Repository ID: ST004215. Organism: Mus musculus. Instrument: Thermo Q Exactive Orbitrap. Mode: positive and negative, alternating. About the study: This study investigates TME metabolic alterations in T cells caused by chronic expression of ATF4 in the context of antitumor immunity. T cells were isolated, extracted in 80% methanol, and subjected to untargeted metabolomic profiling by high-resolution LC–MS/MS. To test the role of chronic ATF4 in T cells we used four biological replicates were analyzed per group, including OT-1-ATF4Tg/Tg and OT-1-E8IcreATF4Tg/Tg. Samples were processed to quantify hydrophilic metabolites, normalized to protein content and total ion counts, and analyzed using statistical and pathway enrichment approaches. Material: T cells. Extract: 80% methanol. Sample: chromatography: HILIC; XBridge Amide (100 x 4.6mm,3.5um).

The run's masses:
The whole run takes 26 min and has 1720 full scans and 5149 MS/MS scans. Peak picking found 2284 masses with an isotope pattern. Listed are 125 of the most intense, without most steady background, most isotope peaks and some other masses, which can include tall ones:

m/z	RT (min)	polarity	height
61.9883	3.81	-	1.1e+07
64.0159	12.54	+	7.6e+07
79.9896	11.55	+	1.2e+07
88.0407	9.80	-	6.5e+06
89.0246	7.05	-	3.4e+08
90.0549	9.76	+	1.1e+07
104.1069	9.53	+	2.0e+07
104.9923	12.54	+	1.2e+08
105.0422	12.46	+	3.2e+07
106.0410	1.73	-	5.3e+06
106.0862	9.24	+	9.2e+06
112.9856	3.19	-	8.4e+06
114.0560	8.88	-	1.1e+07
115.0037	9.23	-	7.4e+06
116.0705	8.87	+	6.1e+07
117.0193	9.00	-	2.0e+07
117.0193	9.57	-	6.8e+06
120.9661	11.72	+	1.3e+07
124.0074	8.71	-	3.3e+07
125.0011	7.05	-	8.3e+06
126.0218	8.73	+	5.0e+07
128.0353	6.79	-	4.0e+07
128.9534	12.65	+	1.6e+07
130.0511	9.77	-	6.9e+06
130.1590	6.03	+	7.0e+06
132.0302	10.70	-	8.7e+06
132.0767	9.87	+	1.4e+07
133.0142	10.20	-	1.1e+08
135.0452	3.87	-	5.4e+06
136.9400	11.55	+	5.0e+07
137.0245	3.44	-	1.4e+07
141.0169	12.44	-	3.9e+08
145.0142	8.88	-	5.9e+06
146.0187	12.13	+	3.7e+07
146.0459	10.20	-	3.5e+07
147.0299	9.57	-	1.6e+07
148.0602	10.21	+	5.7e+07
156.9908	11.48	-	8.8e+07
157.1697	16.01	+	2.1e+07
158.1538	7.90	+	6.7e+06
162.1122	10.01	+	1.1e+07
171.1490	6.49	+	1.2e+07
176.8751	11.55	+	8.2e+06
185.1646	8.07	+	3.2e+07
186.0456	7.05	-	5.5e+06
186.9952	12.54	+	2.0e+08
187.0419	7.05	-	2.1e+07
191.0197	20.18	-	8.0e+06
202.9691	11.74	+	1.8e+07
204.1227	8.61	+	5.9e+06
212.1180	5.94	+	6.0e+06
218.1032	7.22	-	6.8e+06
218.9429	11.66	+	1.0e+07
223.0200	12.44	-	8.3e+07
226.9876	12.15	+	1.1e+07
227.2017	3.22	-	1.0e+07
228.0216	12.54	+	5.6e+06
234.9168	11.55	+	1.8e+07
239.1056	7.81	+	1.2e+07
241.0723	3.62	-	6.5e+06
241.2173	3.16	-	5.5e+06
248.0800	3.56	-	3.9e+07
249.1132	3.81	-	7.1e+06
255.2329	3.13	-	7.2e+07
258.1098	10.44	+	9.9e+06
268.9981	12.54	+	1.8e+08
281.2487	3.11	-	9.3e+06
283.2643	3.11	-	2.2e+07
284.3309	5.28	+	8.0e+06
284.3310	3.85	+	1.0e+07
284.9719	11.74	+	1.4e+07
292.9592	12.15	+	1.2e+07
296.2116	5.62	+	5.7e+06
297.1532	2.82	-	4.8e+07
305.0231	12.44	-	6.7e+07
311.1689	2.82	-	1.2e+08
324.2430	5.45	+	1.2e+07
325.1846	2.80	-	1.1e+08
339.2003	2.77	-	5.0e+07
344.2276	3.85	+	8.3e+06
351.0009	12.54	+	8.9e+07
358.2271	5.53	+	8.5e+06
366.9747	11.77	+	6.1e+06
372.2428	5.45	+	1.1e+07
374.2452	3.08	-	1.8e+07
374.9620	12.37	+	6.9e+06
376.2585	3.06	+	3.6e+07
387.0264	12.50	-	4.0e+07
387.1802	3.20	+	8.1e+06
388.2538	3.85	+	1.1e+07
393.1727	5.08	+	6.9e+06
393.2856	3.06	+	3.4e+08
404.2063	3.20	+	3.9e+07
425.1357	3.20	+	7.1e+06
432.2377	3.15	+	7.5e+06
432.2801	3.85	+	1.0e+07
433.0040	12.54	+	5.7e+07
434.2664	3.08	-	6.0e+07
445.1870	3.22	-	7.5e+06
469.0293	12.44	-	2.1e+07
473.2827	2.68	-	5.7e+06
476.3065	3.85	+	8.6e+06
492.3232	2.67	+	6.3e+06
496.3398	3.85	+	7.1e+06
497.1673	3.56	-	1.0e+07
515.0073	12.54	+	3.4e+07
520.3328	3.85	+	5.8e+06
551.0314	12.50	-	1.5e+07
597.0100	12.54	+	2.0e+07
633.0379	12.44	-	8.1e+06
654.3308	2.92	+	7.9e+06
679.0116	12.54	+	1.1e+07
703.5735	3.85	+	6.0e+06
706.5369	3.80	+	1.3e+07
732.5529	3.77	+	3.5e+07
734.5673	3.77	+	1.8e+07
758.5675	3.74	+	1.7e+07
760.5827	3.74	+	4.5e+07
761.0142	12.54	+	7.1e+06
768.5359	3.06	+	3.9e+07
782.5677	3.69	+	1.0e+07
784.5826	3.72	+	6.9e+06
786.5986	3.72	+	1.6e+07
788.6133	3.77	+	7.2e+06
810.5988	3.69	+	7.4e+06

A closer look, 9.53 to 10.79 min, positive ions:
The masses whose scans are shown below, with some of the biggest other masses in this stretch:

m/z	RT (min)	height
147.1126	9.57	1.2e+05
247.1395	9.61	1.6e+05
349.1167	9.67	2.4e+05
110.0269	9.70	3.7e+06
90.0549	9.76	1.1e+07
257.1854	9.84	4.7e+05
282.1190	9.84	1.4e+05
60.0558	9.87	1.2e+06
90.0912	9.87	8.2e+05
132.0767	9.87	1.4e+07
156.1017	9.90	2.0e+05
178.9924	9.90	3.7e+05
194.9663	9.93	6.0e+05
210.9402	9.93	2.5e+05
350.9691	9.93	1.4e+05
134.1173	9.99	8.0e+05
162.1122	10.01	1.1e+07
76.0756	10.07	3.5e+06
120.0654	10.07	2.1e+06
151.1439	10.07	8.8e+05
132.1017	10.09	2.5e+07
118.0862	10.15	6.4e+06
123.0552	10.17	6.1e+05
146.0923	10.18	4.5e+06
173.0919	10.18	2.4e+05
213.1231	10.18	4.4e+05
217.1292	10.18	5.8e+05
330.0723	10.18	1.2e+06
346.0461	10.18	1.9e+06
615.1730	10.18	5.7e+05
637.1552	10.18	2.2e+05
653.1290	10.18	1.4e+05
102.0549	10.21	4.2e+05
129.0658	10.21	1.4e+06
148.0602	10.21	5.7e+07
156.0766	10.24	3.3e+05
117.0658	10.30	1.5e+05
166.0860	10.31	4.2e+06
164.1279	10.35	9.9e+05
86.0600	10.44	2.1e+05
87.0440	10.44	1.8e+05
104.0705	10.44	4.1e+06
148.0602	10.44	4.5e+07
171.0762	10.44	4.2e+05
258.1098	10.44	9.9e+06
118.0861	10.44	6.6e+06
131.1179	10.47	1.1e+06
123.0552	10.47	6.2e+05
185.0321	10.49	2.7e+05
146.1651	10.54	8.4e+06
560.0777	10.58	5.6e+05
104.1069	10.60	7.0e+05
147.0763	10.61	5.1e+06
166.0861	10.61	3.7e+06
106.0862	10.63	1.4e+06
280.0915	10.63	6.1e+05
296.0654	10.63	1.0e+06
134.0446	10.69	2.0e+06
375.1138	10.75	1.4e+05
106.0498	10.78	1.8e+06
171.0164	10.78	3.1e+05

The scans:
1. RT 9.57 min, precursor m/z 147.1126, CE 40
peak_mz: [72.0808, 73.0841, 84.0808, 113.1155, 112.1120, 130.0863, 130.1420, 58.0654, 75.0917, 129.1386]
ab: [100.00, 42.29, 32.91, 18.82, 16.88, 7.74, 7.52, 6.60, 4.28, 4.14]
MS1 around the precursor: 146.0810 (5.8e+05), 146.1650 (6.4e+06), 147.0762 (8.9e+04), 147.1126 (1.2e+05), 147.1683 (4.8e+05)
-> Neutral losses: C2H5NO2 to 72.0808. Fragments with one fitting formula: 130.0863 C6H12NO2+, 84.0808 C5H10N+, 72.0808 C4H10N+, 58.0654 C3H8N+. Commonly read as 84.0808 (lysine or pipecolate immonium), though other structures fit. No formula scored well. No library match. The spectrum may be mixed.

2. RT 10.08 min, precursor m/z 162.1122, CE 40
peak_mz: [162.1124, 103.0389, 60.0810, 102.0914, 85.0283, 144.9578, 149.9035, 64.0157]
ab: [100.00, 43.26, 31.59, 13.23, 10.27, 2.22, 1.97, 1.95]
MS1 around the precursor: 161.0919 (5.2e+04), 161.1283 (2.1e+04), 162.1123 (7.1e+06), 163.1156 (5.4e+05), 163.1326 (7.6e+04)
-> The ion is C7H16NO3+.
Annotated peaks: 162.1124 C7H16NO3+ (precursor); 103.0389 C4H7O3+ loss of C3H9N; 102.0914 C5H12NO+ loss of C2H4O2; 85.0283 C4H5O2+; 60.0810 C3H10N+

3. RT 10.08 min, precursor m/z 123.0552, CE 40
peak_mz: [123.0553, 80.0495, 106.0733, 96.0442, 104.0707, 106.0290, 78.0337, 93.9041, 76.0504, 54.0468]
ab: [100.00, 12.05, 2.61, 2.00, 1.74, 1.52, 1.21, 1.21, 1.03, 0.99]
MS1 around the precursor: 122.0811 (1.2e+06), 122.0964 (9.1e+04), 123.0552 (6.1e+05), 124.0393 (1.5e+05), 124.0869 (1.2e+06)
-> [M+H]+ of C6H6N2O: Nicotinamide, NC(=O)c1cccnc1. Class: Pyridines and derivatives.
Ranked candidates for C6H6N2O [M+H]+: Nicotinamide, NC(=O)c1cccnc1: 0.91; none of these: 0.09
Annotated peaks: 123.0553 C6H7N2O+ (precursor); 106.0290 C6H4NO+ loss of NH3; 96.0442 C5H6NO+ loss of HCN; 80.0495 C5H6N+ loss of HNCO; 78.0337 C5H4N+ loss of CH3NO

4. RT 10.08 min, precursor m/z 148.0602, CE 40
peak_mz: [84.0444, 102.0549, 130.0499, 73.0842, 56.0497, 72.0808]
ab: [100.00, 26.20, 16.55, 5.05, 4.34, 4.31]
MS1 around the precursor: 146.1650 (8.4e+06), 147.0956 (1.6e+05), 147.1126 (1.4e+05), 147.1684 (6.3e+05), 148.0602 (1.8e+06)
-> glutamic acid, C5H9NO4, [M+H]+, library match (level 2). SMILES NC(CCC(=O)O)C(=O)O. (Organic acids and derivatives / Carboxylic acids and derivatives).
Annotated peaks: 130.0499 C5H8NO3+ loss of H2O; 102.0549 C4H8NO2+ loss of CH2O2; 84.0444 C4H6NO+ loss of CH2O2 + H2O; 56.0497 C3H6N+ loss of C2H4O4

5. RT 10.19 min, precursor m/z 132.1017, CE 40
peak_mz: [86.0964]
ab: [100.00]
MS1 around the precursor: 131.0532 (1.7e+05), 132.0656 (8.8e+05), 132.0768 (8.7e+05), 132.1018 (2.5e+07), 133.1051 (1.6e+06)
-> C6H14NO2+; most likely C6H13NO2 as [M+H]+. No structure assigned. Class: Carboxylic acids and derivatives.
Ranked candidates for C6H13NO2 [M+H]+: 2-(propylamino)propanoic acid, CCCNC(C)C(=O)O: 0.10; Leucine, CC(C)CC(N)C(=O)O: 0.09; none of these: 0.81
Annotated peaks: 86.0964 C5H12N+ loss of CH2O2

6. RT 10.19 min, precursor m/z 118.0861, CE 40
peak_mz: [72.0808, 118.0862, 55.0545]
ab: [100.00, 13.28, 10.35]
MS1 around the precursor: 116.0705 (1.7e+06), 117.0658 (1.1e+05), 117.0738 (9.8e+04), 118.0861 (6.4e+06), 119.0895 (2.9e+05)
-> The ion is C5H12NO2+. Class: Carboxylic acids and derivatives.
Annotated peaks: 118.0862 C5H12NO2+ (precursor); 72.0808 C4H10N+ loss of CH2O2; 55.0545 C4H7+ loss of CH5NO2

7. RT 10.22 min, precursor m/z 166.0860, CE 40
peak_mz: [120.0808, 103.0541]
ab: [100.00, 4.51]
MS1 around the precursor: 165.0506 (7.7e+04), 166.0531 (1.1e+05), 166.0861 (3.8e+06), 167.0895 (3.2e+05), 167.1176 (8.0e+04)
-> [M+H]+ of C9H11NO2: Phenylalanine, NC(Cc1ccccc1)C(=O)O. Class: Carboxylic acids and derivatives.
Ranked candidates for C9H11NO2 [M+H]+: Phenylalanine, NC(Cc1ccccc1)C(=O)O: 0.94; none of these: 0.06
Annotated peaks: 120.0808 C8H10N+ phenylalanine immonium; 103.0541 C8H7+ loss of CH5NO2

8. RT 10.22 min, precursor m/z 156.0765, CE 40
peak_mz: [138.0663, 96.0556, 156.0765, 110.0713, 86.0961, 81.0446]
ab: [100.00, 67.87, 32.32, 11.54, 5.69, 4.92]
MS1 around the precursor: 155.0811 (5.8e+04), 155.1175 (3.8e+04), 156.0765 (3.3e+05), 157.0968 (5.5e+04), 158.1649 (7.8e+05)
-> C6H10N3O2+; most likely C6H9N3O2 as [M+H]+. No structure assigned.
Annotated peaks: 156.0765 C6H10N3O2+ (precursor); 138.0663 C6H8N3O+ loss of H2O; 110.0713 C5H8N3+ loss of CH2O2; 96.0556 C4H6N3+ loss of C2H4O2; 81.0446 C4H5N2+ loss of C2H5NO2

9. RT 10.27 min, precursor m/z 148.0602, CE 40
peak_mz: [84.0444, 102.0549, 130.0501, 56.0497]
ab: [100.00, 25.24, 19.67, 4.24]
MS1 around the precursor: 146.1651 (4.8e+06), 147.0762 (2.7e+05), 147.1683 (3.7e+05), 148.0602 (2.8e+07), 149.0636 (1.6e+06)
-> [M+H]+ of C5H9NO4: glutamic acid, NC(CCC(=O)O)C(=O)O. Class: Carboxylic acids and derivatives.
Ranked candidates for C5H9NO4 [M+H]+: glutamic acid, NC(CCC(=O)O)C(=O)O: 0.93; none of these: 0.07
Annotated peaks: 130.0501 C5H8NO3+ loss of H2O; 102.0549 C4H8NO2+ loss of CH2O2; 84.0444 C4H6NO+ loss of CH2O2 + H2O; 56.0497 C3H6N+ loss of C2H4O4

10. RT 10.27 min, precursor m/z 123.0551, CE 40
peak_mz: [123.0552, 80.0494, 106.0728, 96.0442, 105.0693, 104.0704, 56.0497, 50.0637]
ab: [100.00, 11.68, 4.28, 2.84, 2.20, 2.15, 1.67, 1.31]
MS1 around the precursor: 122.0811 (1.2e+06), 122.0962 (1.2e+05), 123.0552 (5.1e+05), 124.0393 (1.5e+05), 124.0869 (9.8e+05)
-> [M+H]+ of C6H6N2O: Nicotinamide, NC(=O)c1cccnc1. Class: Pyridines and derivatives.
Ranked candidates for C6H6N2O [M+H]+: Nicotinamide, NC(=O)c1cccnc1: 0.93; none of these: 0.07
Annotated peaks: 123.0552 C6H7N2O+ (precursor); 96.0442 C5H6NO+ loss of HCN; 80.0494 C5H6N+ loss of HNCO; 56.0497 C3H6N+ loss of C3HNO

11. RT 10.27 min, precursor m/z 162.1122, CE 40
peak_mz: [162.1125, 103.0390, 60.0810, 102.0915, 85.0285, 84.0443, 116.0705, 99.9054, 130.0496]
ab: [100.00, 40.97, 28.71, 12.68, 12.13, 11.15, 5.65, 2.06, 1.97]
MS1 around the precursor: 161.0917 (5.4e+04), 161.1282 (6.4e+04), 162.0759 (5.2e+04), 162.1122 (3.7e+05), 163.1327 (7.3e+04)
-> The ion is C7H16NO3+.
Annotated peaks: 162.1125 C7H16NO3+ (precursor); 116.0705 C5H10NO2+ loss of C2H6O; 103.0390 C4H7O3+ loss of C3H9N; 102.0915 C5H12NO+ loss of C2H4O2; 85.0285 C4H5O2+; 84.0443 C4H6NO+; 60.0810 C3H10N+

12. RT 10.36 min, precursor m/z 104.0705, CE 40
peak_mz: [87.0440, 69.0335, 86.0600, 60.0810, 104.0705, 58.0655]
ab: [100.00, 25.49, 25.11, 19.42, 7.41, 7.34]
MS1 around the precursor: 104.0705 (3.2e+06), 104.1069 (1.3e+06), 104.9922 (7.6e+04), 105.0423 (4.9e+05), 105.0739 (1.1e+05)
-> Putatively gamma-Aminobutyric acid (C4H9NO2, [M+H]+): NCCCC(=O)O The spectrum does not separate it from 3-aminoisobutanoic acid (CC(CN)C(=O)O). Class: Carboxylic acids and derivatives.
Annotated peaks: 104.0705 C4H10NO2+ (precursor); 87.0440 C4H7O2+ loss of NH3; 86.0600 C4H8NO+ loss of H2O; 69.0335 C4H5O+ loss of H2O + NH3; 60.0810 C3H10N+ loss of CO2

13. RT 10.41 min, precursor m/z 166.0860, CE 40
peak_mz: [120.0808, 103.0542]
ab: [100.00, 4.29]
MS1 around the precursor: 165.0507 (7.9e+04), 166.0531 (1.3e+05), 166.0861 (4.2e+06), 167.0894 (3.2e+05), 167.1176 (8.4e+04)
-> C9H11NO2, seen as [M+H]+. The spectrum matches Phenylalanine, NC(Cc1ccccc1)C(=O)O (MSI level 2). Class: Organic acids and derivatives / Carboxylic acids and derivatives.
Annotated peaks: 120.0808 C8H10N+ loss of CH2O2; 103.0542 C8H7+ loss of CH5NO2

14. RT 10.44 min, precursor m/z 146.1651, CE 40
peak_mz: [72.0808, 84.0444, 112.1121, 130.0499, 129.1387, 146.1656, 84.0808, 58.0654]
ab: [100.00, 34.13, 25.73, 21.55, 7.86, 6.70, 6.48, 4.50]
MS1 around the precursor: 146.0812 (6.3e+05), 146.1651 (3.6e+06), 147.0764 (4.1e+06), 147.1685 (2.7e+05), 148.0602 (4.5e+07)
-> [M+H]+ of C7H19N3: spermidine, NCCCCNCCCN. Class: Organonitrogen compounds.
Ranked candidates for C7H19N3 [M+H]+: spermidine, NCCCCNCCCN: 0.91; none of these: 0.09
Annotated peaks: 146.1656 C7H20N3+ (precursor); 129.1387 C7H17N2+ loss of NH3; 72.0808 C4H10N+ (*CCCCN); 58.0654 C3H8N+ loss of C4H12N2

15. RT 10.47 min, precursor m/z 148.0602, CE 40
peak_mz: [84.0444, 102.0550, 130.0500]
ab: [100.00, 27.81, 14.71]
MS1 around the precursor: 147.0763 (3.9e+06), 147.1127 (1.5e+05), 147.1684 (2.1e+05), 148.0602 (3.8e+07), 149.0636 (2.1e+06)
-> Level 2: glutamic acid | C5H9NO4 | [M+H]+ | NC(CCC(=O)O)C(=O)O. Class: Organic acids and derivatives / Carboxylic acids and derivatives.
Annotated peaks: 130.0500 C5H8NO3+ loss of H2O; 102.0550 C4H8NO2+ loss of CH2O2; 84.0444 C4H6NO+ loss of CH2O2 + H2O

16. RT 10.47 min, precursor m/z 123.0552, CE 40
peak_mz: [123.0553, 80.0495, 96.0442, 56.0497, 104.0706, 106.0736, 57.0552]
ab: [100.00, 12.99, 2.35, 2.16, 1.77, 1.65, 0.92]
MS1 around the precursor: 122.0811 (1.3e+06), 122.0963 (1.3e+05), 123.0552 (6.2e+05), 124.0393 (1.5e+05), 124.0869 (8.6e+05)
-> [M+H]+ of C6H6N2O: Nicotinamide, NC(=O)c1cccnc1. Class: Pyridines and derivatives.
Ranked candidates for C6H6N2O [M+H]+: Nicotinamide, NC(=O)c1cccnc1: 0.92; none of these: 0.08
Annotated peaks: 123.0553 C6H7N2O+ (precursor); 96.0442 C5H6NO+ loss of HCN; 80.0495 C5H6N+ loss of HNCO; 56.0497 C3H6N+ loss of C3HNO

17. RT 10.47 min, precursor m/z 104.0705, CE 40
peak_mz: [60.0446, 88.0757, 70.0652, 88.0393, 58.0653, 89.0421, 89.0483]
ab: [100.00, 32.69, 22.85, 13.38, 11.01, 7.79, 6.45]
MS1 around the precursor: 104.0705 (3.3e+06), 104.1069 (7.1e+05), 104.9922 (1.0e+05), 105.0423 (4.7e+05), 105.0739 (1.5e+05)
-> C4H10NO2+; most likely C4H9NO2 as [M+H]+. No structure assigned.
Annotated peaks: 88.0393 C3H6NO2+ loss of CH4; 60.0446 C2H6NO+ loss of C2H4O; 58.0653 C3H8N+ loss of CH2O2

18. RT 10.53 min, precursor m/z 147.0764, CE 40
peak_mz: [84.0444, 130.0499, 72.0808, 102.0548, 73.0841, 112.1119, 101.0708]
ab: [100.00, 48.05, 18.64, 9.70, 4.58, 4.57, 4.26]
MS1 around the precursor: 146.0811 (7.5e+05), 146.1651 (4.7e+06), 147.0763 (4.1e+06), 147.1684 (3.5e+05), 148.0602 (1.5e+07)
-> C5H10N2O3, seen as [M+H]+. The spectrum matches Glutamine, N=C(O)CCC(N)C(=O)O (MSI level 2). (Organic acids and derivatives > Carboxylic acids and derivatives).
Annotated peaks: 130.0499 C5H8NO3+ loss of NH3; 102.0548 C4H8NO2+ loss of CH3NO; 101.0708 C4H9N2O+ loss of CH2O2; 84.0444 C4H6NO+ loss of CH5NO2

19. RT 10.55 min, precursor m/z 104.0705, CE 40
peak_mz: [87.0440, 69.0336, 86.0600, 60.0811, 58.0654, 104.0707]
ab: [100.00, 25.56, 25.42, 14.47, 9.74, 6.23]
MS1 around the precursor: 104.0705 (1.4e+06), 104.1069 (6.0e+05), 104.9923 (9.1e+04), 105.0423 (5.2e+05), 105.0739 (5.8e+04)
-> Level 2: gamma-Aminobutyric acid | C4H9NO2 | [M+H]+ | NCCCC(=O)O Ambiguous: 3-aminoisobutanoic acid (CC(CN)C(=O)O) fits too. Class: Carboxylic acids and derivatives.
Annotated peaks: 104.0707 C4H10NO2+ (precursor); 87.0440 C4H7O2+ loss of NH3; 86.0600 C4H8NO+ loss of H2O; 69.0336 C4H5O+ loss of H2O + NH3; 60.0811 C3H10N+ loss of CO2

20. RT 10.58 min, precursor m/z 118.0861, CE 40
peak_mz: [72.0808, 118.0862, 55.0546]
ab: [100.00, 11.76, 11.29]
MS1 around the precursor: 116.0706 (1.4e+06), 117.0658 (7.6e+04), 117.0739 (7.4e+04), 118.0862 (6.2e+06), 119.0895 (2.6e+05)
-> The ion is C5H12NO2+. Class: Carboxylic acids and derivatives.
Annotated peaks: 118.0862 C5H12NO2+ (precursor); 72.0808 C4H10N+ loss of CH2O2; 55.0546 C4H7+ loss of CH5NO2

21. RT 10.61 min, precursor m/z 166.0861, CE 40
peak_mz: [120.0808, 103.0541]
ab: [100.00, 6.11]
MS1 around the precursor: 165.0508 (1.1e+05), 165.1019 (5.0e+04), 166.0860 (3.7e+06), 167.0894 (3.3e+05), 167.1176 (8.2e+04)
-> [M+H]+ of C9H11NO2: Phenylalanine, NC(Cc1ccccc1)C(=O)O. Class: Carboxylic acids and derivatives.
Ranked candidates for C9H11NO2 [M+H]+: Phenylalanine, NC(Cc1ccccc1)C(=O)O: 0.94; none of these: 0.06
Annotated peaks: 120.0808 C8H10N+ phenylalanine immonium; 103.0541 C8H7+ loss of CH5NO2

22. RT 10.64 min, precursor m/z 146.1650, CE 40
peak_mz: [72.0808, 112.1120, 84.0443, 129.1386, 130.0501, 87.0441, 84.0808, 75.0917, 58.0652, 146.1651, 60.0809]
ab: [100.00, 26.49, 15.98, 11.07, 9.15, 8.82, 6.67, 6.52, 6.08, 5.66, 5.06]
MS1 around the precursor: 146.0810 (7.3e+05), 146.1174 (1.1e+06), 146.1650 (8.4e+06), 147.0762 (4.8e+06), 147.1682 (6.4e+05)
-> C7H19N3, seen as [M+H]+. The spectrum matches spermidine, NCCCCNCCCN (MSI level 2). Compound class: Organic nitrogen compounds > Organonitrogen compounds.
Annotated peaks: 146.1651 C7H20N3+ (precursor); 129.1386 C7H17N2+ loss of NH3; 75.0917 C3H11N2+ loss of C4H9N; 72.0808 C4H10N+ (*CCCCN); 58.0652 C3H8N+ loss of C4H12N2

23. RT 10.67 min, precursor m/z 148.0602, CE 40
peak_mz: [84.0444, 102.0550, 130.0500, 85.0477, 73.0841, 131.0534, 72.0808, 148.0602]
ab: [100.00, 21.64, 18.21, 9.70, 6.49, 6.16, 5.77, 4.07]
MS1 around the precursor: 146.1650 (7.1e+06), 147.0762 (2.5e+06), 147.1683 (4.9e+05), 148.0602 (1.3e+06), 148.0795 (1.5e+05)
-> C5H9NO4, seen as [M+H]+. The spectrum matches glutamic acid, NC(CCC(=O)O)C(=O)O (MSI level 2). Class: Carboxylic acids and derivatives.
Annotated peaks: 148.0602 C5H10NO4+ (precursor); 130.0500 C5H8NO3+ loss of H2O; 102.0550 C4H8NO2+ loss of CH2O2; 84.0444 C4H6NO+ loss of CH2O2 + H2O

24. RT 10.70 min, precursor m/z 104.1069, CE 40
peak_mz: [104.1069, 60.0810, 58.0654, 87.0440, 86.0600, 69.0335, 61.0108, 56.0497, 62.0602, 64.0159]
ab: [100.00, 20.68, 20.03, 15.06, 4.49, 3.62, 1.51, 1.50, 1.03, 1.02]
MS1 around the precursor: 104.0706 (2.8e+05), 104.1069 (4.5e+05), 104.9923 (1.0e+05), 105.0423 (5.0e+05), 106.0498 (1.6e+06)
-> [M]+ of C5H14NO: Choline, C[N+](C)(C)CCO. Class: Organonitrogen compounds.
Ranked candidates for C5H14NO [M]+: Choline, C[N+](C)(C)CCO: 0.95; none of these: 0.05
Annotated peaks: 104.1069 C5H14NO+ (precursor); 62.0602 C2H8NO+ loss of C3H6; 60.0810 C3H10N+ protonated trimethylamine; 58.0654 C3H8N+ dimethyliminium; 56.0497 C3H6N+

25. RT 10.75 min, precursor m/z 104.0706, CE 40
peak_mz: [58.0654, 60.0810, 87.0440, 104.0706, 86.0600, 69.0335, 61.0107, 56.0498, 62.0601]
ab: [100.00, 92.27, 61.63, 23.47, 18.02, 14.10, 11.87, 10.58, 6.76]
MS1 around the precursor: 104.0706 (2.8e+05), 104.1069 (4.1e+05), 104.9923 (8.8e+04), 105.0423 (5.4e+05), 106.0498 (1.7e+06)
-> C4H10NO2+; most likely C4H9NO2 as [M+H]+. No structure assigned. Class: Carboxylic acids and derivatives.
Ranked candidates for C4H9NO2 [M+H]+: gamma-Aminobutyric acid, NCCCC(=O)O: 0.30; none of these: 0.70
Annotated peaks: 104.0706 C4H10NO2+ (precursor); 87.0440 C4H7O2+ loss of NH3; 86.0600 C4H8NO+ loss of H2O; 69.0335 C4H5O+ loss of H2O + NH3; 62.0601 C2H8NO+ loss of C2H2O; 60.0810 C3H10N+ loss of CO2; 58.0654 C3H8N+ loss of CH2O2; 56.0498 C3H6N+ loss of CH4O2

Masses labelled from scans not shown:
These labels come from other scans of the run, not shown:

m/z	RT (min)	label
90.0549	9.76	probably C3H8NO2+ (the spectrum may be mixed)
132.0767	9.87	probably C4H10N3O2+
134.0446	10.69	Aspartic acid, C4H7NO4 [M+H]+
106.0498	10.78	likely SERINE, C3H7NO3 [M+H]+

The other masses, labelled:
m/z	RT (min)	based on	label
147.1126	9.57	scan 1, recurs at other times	unlabelled (perhaps background, or a peak's tail)
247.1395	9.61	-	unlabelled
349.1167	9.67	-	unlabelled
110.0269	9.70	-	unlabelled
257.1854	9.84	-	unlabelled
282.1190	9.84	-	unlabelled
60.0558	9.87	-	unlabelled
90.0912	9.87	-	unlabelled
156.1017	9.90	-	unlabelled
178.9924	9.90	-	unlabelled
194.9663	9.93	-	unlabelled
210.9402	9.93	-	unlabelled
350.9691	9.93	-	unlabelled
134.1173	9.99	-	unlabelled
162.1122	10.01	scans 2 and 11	C7H16NO3+
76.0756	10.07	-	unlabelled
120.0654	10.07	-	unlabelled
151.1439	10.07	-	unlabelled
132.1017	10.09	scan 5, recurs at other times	probably C6H13NO2 [M+H]+ (perhaps background, or a peak's tail)
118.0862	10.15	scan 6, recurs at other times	C5H12NO2+ (perhaps background, or a peak's tail)
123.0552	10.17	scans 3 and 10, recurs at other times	Nicotinamide, C6H6N2O [M+H]+ (perhaps background, or a peak's tail)
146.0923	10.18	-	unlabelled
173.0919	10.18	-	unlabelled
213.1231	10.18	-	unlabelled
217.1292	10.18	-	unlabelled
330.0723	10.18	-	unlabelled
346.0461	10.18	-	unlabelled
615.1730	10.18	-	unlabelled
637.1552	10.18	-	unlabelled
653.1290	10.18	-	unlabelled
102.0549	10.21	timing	probably an in-source fragment of the molecule that gives 148.0602 (putatively glutamic acid)
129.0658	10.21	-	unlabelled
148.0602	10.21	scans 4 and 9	putatively glutamic acid, C5H9NO4 [M+H]+
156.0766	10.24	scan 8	probably C6H9N3O2 [M+H]+
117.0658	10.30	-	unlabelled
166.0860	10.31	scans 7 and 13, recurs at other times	Phenylalanine, C9H11NO2 [M+H]+ (perhaps background, or a peak's tail)
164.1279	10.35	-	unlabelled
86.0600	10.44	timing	probably [M+H-H2O]+ of the molecule that gives 104.0705 (putatively gamma-Aminobutyric acid or an isomer)
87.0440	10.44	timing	probably [M+H-NH3]+ of the molecule that gives 104.0705 (putatively gamma-Aminobutyric acid or an isomer)
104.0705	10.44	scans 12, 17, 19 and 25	putatively gamma-Aminobutyric acid or an isomer, C4H9NO2 [M+H]+
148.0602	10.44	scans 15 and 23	putatively glutamic acid, C5H9NO4 [M+H]+
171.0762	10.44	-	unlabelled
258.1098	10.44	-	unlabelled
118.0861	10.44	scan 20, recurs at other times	C5H12NO2+ (perhaps background, or a peak's tail)
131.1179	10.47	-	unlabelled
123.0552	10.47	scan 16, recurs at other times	Nicotinamide, C6H6N2O [M+H]+ (perhaps background, or a peak's tail)
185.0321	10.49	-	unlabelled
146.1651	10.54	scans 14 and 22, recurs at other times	spermidine, C7H19N3 [M+H]+ (perhaps background, or a peak's tail)
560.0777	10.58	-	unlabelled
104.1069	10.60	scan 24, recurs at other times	Choline, C5H14NO [M]+ (perhaps background, or a peak's tail)
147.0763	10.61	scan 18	putatively Glutamine, C5H10N2O3 [M+H]+
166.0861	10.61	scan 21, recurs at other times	Phenylalanine, C9H11NO2 [M+H]+ (perhaps background, or a peak's tail)
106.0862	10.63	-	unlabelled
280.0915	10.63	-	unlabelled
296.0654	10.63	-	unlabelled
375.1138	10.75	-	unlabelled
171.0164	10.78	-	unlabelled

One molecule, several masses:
- At 10.21 min, 2 masses probably come from one molecule, putatively glutamic acid (C5H9NO4): 148.0602 [M+H]+ and 102.0549 fragment.
- At 10.44 min, 3 masses probably come from one molecule, putatively gamma-Aminobutyric acid or an isomer (C4H9NO2): 104.0705 [M+H]+, 86.0600 [M+H-H2O]+ and 87.0440 [M+H-NH3]+.